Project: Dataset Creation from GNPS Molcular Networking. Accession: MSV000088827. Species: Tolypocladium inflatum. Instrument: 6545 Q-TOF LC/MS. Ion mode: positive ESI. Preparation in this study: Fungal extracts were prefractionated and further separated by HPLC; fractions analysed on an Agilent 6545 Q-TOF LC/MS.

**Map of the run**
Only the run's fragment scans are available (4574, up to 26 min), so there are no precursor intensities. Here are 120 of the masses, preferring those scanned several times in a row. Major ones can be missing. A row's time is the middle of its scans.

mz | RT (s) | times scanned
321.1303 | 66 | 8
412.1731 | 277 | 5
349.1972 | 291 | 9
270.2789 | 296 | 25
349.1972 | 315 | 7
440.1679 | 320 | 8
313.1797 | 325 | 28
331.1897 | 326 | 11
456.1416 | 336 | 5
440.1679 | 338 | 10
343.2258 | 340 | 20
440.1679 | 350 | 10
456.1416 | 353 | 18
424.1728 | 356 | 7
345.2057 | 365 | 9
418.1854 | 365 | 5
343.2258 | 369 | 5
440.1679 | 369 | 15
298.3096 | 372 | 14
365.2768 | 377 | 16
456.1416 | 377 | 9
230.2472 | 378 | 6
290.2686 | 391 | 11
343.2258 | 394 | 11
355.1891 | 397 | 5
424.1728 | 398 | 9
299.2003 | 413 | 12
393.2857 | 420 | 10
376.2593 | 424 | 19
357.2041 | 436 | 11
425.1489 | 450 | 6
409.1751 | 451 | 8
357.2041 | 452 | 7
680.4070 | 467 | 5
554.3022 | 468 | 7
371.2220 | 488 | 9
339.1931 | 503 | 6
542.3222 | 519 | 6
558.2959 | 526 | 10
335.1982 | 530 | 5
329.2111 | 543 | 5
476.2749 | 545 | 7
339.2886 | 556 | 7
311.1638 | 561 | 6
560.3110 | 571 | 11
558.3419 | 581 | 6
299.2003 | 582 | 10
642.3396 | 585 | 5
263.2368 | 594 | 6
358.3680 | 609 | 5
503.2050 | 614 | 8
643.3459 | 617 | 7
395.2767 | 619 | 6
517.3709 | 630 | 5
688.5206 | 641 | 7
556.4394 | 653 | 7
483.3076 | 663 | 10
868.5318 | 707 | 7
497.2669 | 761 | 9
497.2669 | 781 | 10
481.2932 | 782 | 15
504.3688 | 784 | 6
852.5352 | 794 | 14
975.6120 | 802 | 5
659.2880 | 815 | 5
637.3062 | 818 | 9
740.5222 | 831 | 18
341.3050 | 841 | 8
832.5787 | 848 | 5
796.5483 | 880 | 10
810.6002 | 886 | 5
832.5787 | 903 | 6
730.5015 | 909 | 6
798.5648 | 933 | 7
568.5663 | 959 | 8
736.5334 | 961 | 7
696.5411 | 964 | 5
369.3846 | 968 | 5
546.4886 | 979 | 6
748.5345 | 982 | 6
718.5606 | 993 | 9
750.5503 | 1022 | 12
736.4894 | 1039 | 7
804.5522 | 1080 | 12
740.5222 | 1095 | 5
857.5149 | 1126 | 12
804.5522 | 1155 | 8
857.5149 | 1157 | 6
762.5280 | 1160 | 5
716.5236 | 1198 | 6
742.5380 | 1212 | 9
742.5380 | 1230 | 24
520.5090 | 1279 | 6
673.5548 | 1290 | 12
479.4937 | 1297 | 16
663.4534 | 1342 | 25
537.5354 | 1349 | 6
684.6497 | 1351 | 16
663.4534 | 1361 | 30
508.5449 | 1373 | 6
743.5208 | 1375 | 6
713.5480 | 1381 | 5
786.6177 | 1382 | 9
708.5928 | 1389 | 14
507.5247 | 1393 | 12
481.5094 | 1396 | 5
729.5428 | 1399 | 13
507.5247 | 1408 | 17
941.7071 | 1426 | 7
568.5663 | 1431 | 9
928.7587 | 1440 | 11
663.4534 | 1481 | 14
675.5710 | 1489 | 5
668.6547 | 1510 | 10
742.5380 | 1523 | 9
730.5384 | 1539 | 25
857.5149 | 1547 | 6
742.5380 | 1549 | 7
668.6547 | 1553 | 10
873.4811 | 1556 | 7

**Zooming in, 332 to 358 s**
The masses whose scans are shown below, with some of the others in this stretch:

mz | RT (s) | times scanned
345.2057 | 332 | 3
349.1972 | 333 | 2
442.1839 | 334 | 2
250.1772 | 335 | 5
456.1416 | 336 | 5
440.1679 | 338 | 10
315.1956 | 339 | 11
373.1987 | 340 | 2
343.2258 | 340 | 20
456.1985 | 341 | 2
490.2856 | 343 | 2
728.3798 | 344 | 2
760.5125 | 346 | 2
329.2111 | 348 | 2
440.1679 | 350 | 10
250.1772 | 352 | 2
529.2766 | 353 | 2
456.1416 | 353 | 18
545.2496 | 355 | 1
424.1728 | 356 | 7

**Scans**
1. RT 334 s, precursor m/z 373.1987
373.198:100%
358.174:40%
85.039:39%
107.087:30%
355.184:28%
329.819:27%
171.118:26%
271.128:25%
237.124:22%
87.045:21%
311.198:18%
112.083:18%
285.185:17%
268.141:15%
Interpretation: Tentative composition C20H30NaO5+. A better scan would help confirm this.

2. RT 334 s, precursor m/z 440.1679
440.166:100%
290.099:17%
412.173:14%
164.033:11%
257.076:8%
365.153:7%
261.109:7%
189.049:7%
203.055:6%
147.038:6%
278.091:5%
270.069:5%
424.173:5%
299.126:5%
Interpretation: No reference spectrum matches. No formula scored well. Neutral losses: CO to 412.173.

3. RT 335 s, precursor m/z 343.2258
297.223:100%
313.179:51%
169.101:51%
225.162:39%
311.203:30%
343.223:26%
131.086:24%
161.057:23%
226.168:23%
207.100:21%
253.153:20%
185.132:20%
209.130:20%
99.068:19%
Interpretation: The ion is C22H31O3+. A better scan would help confirm this.

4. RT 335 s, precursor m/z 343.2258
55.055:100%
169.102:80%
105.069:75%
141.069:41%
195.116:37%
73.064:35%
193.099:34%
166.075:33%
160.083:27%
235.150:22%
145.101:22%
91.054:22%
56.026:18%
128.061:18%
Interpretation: Tentative composition C22H31O3+. A better scan would help confirm this.
Annotated peaks: 195.116 C15H15+ (C7H16O3 lost) | 169.102 C13H13+ (C9H18O3 lost) | 145.101 C11H13+ (C11H18O3 lost) | 141.069 C11H9+ | 128.061 C10H8+• | 91.054 C7H7+ | 73.064 C4H9O+ | 55.055 C4H7+

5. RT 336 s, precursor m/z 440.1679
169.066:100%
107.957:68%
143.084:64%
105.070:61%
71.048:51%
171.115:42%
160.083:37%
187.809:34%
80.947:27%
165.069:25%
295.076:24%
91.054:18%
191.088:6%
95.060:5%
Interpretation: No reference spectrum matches. No formula scored well. Fragments with one fitting formula: 105.070 C8H9+, 91.054 C7H7+. Possible markers: 91.054 (benzyl or tropylium).

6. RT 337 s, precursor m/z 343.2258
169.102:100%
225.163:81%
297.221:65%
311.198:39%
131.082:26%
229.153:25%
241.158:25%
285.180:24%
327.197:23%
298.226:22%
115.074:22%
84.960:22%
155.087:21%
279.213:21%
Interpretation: The ion is C22H31O3+. A better scan would help confirm this.

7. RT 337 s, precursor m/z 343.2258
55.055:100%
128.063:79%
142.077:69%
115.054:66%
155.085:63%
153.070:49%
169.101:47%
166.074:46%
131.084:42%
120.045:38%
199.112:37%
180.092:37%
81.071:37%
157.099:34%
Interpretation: The ion is C22H31O3+. A better scan would help confirm this.
Annotated peaks: 199.112 C14H15O+ (C8H16O2 lost) | 169.101 C13H13+ (C9H18O3 lost) | 155.085 C12H11+ (C10H20O3 lost) | 153.070 C12H9+ (C10H22O3 lost) | 128.063 C10H8+• | 115.054 C9H7+ | 81.071 C6H9+ | 55.055 C4H7+
Chance of each structure: Iloprost, CC#CCC(C)C(O)C=CC1C(O)CC2CC(=CCCCC(=O)O)CC21 as [M+H-H2O]+, p=0.07 | C=C1C2CC(O)C3C4(C)CCC(O)C(C)(C)C4C(OC(C)=O)CC3(C2)C1O as [M+H-2H2O]+, p=0.05 | other, p=0.88

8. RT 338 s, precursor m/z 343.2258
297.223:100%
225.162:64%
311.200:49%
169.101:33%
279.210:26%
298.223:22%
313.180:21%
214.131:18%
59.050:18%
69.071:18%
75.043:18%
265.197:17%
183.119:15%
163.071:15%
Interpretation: The ion is C22H31O3+. A better scan would help confirm this.

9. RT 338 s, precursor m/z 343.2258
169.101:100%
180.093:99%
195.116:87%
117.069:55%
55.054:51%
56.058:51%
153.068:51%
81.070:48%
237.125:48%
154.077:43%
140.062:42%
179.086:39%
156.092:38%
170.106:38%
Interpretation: Tentative composition C22H31O3+. A better scan would help confirm this.
Annotated peaks: 195.116 C15H15+ (C7H16O3 lost) | 180.093 C14H12+• | 179.086 C14H11+ | 169.101 C13H13+ (C9H18O3 lost) | 154.077 C12H10+• | 140.062 C11H8+• | 81.070 C6H9+ | 55.054 C4H7+

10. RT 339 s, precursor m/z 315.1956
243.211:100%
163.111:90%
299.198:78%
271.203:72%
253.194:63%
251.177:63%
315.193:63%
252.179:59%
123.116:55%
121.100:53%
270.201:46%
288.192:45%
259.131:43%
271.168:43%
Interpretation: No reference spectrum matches. No formula scored well.

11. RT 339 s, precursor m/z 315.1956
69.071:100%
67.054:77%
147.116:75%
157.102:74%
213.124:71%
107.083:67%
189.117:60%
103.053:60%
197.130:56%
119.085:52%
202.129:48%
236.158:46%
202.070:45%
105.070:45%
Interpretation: The ion is C20H27O3+.

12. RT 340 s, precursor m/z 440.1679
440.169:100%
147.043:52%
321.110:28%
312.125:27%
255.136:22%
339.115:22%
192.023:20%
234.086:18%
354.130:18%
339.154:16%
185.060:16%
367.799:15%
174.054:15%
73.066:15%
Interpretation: Tentative composition C20H22N7O5+. A better scan would help confirm this.
Annotated peaks: 440.169 C20H22N7O5+ precursor | 354.130 C16H16N7O3+ (C4H6O2 lost) | 321.110 C16H13N6O2+ (C4H9NO3 lost) | 312.125 C19H14N5+ | 255.136 C13H15N6+ (C7H7NO5 lost) | 234.086 C9H10N6O2+• | 185.060 C12H9O2+ | 147.043 C7H5N3O+•
Chance of each structure for C20H23N7O6 [M+H-H2O]+: 5,10-Methylenetetrahydrofolate, Nc1nc2c(c(=O)[nH]1)N1CN(c3ccc(C(=O)NC(CCC(=O)O)C(=O)O)cc3)CC1CN2, p=0.23 | other, p=0.77

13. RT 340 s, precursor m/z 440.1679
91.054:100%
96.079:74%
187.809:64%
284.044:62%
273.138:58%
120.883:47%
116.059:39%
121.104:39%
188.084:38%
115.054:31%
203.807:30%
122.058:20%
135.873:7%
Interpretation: Tentative composition C20H22N7O5+. A better scan would help confirm this.
Annotated peaks: 284.044 C14H8N2O5+• | 188.084 C12H12O2+• | 122.058 C5H6N4+• | 115.054 C9H7+ | 91.054 C7H7+
Chance of each structure for C20H23N7O6 [M+H-H2O]+: 5,10-Methylenetetrahydrofolate, Nc1nc2c(c(=O)[nH]1)N1CN(c3ccc(C(=O)NC(CCC(=O)O)C(=O)O)cc3)CC1CN2, p=0.23 | other, p=0.77

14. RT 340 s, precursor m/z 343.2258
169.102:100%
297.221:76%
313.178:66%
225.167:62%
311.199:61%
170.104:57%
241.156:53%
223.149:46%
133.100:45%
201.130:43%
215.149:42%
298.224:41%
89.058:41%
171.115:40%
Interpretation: The ion is C22H31O3+. A better scan would help confirm this.

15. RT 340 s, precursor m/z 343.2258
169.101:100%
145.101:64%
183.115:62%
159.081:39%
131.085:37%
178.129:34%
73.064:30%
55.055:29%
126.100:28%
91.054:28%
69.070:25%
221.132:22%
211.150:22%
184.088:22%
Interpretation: The ion is C22H31O3+. A better scan would help confirm this.
Annotated peaks: 184.088 C13H12O+• | 169.101 C13H13+ (C9H18O3 lost) | 159.081 C11H11O+ (C11H20O2 lost) | 145.101 C11H13+ (C11H18O3 lost) | 131.085 C10H11+ | 91.054 C7H7+ | 73.064 C4H9O+ | 69.070 C5H9+ | 55.055 C4H7+

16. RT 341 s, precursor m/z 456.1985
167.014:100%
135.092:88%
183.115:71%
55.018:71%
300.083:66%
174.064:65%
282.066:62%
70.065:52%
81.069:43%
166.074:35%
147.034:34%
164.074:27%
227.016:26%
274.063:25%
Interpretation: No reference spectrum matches. No formula scored well. Fragments with one fitting formula: 135.092 C8H11N2+, 55.018 C3H3O+.

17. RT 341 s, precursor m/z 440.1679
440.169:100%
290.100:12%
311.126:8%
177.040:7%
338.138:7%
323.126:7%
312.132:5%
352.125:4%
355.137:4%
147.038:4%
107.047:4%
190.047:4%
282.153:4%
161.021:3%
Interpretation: Tentative composition C20H22N7O5+. A better scan would help confirm this.
Annotated peaks: 440.169 C20H22N7O5+ precursor | 338.138 C18H18N4O3+• | 323.126 C18H17N3O3+• | 312.132 C15H16N6O2+• | 311.126 C15H15N6O2+ (C5H7NO3 lost) | 290.100 C11H12N7O3+ (C9H10O2 lost)
Chance of each structure for C20H23N7O6 [M+H-H2O]+: 5,10-Methylenetetrahydrofolate, Nc1nc2c(c(=O)[nH]1)N1CN(c3ccc(C(=O)NC(CCC(=O)O)C(=O)O)cc3)CC1CN2, p=0.23 | other, p=0.77

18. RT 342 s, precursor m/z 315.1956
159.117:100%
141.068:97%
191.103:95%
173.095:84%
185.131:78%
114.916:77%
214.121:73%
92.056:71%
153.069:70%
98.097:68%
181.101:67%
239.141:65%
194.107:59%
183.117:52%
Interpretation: Tentative composition C20H27O3+. Some main peaks are unassigned, so the spectrum may be mixed.

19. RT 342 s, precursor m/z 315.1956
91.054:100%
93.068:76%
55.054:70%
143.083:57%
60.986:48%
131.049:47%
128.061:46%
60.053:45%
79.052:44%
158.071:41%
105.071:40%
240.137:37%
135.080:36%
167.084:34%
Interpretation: The ion is C20H27O3+. Some main peaks are unassigned, so the spectrum may be mixed.

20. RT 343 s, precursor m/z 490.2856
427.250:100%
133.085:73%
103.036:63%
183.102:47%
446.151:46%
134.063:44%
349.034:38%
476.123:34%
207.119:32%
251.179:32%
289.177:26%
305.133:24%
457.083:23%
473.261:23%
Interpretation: Tentative composition C20H44NO12+. A better scan would help confirm this.

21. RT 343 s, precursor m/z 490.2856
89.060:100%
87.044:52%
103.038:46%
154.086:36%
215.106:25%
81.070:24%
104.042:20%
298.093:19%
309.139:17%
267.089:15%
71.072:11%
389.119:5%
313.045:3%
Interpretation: Tentative composition C20H44NO12+.
Annotated peaks: 154.086 C8H12NO2+ | 103.038 C4H7O3+ | 89.060 C4H9O2+ | 87.044 C4H7O2+ | 81.070 C6H9+

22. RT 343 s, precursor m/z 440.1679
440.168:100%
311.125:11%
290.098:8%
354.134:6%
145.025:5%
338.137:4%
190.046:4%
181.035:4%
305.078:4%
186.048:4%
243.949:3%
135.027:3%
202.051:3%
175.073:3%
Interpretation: Tentative composition C20H22N7O5+. A better scan would help confirm this.
Annotated peaks: 440.168 C20H22N7O5+ precursor | 311.125 C15H15N6O2+ (C5H7NO3 lost) | 305.078 C15H9N6O2+ (C5H13NO3 lost) | 202.051 C11H8NO3+ | 190.046 C5H8N3O5+ | 175.073 C7H7N6+
Chance of each structure for C20H23N7O6 [M+H-H2O]+: 5,10-Methylenetetrahydrofolate, Nc1nc2c(c(=O)[nH]1)N1CN(c3ccc(C(=O)NC(CCC(=O)O)C(=O)O)cc3)CC1CN2, p=0.23 | other, p=0.77

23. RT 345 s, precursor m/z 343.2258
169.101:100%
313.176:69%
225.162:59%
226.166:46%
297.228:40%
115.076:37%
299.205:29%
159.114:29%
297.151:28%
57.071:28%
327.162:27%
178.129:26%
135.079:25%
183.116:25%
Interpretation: The ion is C22H31O3+. A better scan would help confirm this.

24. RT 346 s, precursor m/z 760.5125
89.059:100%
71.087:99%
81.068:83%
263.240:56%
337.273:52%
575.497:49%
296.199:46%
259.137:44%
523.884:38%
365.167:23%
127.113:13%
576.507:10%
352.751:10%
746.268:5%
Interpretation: Ion C40H75NO10P+, likely [M+H]+ of C40H74NO10P; structure open.

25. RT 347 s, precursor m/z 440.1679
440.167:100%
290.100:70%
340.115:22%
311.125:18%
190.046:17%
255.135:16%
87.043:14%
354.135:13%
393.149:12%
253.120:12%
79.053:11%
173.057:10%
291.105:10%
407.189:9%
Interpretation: Tentative composition C20H22N7O5+. A better scan would help confirm this.
Annotated peaks: 440.167 C20H22N7O5+ precursor | 340.115 C15H14N7O3+ (C5H8O2 lost) | 311.125 C15H15N6O2+ (C5H7NO3 lost) | 290.100 C11H12N7O3+ (C9H10O2 lost) | 255.135 C13H15N6+ (C7H7NO5 lost) | 253.120 C13H13N6+ (C7H9NO5 lost) | 190.046 C5H8N3O5+
Chance of each structure for C20H23N7O6 [M+H-H2O]+: 5,10-Methylenetetrahydrofolate, Nc1nc2c(c(=O)[nH]1)N1CN(c3ccc(C(=O)NC(CCC(=O)O)C(=O)O)cc3)CC1CN2, p=0.23 | other, p=0.77

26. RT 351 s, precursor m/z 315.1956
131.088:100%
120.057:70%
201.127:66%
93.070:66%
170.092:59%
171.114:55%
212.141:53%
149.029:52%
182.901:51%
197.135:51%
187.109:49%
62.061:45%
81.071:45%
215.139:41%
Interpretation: Tentative composition C20H27O3+. Some main peaks are unassigned, so the spectrum may be mixed.

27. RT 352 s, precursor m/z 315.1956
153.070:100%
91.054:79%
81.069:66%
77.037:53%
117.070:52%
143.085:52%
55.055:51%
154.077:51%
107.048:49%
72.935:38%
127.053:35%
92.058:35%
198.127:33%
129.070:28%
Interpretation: Ion C20H27O3+, likely [M+H]+ of C20H26O3; structure open.
Annotated peaks: 154.077 C12H10+• | 153.070 C12H9+ (C8H18O3 lost) | 129.070 C10H9+ (C10H18O3 lost) | 117.070 C9H9+ (C11H18O3 lost) | 91.054 C7H7+ | 81.069 C6H9+ | 55.055 C4H7+

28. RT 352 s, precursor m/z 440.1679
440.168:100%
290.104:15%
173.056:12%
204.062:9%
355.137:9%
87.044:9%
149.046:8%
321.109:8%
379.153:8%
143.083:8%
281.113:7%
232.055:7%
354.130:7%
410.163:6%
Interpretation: Tentative composition C20H22N7O5+. A better scan would help confirm this.
Annotated peaks: 440.168 C20H22N7O5+ precursor | 321.109 C16H13N6O2+ (C4H9NO3 lost) | 290.104 C16H12N5O+ (C4H10N2O4 lost) | 281.113 C13H17N2O5+ (C7H5N5 lost) | 173.056 C6H9N2O4+ | 149.046 C6H5N4O+ | 87.044 C4H7O2+
Chance of each structure for C20H23N7O6 [M+H-H2O]+: 5,10-Methylenetetrahydrofolate, Nc1nc2c(c(=O)[nH]1)N1CN(c3ccc(C(=O)NC(CCC(=O)O)C(=O)O)cc3)CC1CN2, p=0.23 | other, p=0.77

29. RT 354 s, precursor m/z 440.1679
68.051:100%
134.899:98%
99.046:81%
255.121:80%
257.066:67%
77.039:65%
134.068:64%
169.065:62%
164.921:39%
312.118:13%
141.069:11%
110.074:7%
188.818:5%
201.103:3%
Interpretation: Tentative composition C20H22N7O5+. A better scan would help confirm this.
Annotated peaks: 312.118 C11H16N6O5+• | 257.066 C10H7N7O2+• | 255.121 C9H15N6O3+ (C11H7NO2 lost) | 169.065 C12H9O+ | 141.069 C11H9+ | 77.039 C6H5+
Chance of each structure for C20H23N7O6 [M+H-H2O]+: 5,10-Methylenetetrahydrofolate, Nc1nc2c(c(=O)[nH]1)N1CN(c3ccc(C(=O)NC(CCC(=O)O)C(=O)O)cc3)CC1CN2, p=0.23 | other, p=0.77

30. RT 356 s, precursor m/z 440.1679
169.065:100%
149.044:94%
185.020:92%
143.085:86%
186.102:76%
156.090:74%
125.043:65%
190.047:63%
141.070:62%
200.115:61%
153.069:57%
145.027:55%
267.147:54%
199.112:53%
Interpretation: Tentative composition C20H22N7O5+. A better scan would help confirm this.
Annotated peaks: 200.115 C7H14N5O2+ | 199.112 C14H15O+ | 186.102 C11H12N3+ | 185.020 C6H5N2O5+ | 169.065 C12H9O+ | 153.069 C12H9+ | 149.044 C5H9O5+ | 143.085 C11H11+ | 141.070 C11H9+
Chance of each structure for C20H23N7O6 [M+H-H2O]+: 5,10-Methylenetetrahydrofolate, Nc1nc2c(c(=O)[nH]1)N1CN(c3ccc(C(=O)NC(CCC(=O)O)C(=O)O)cc3)CC1CN2, p=0.23 | other, p=0.77

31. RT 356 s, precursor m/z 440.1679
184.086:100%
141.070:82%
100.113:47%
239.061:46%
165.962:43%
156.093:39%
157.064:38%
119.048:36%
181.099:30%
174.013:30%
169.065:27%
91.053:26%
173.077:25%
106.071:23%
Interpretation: Tentative composition C20H22N7O5+. A better scan would help confirm this.
Annotated peaks: 169.065 C12H9O+ | 157.064 C11H9O+ | 156.093 C12H12+• | 141.070 C11H9+ | 119.048 C6H5N3+• | 91.053 C7H7+
Chance of each structure for C20H23N7O6 [M+H-H2O]+: 5,10-Methylenetetrahydrofolate, Nc1nc2c(c(=O)[nH]1)N1CN(c3ccc(C(=O)NC(CCC(=O)O)C(=O)O)cc3)CC1CN2, p=0.23 | other, p=0.77

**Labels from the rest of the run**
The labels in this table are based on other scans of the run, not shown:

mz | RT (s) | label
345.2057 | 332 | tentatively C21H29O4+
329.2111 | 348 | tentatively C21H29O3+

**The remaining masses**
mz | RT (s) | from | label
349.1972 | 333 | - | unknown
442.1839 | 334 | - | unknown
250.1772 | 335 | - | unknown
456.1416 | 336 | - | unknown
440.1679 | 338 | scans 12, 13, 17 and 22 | tentatively C20H22N7O5+
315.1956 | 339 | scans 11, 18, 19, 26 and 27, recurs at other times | probably C20H26O3 [M+H]+ (perhaps background, or a peak's tail)
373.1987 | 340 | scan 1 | tentatively C20H30NaO5+
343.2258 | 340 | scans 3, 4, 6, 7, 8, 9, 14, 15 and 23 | probably C22H31O3+
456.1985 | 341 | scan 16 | unknown
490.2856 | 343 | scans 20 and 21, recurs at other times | tentatively C20H44NO12+ (perhaps background, or a peak's tail)
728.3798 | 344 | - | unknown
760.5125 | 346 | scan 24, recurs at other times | probably C40H74NO10P [M+H]+ (perhaps background, or a peak's tail)
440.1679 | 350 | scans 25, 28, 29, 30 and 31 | tentatively C20H22N7O5+
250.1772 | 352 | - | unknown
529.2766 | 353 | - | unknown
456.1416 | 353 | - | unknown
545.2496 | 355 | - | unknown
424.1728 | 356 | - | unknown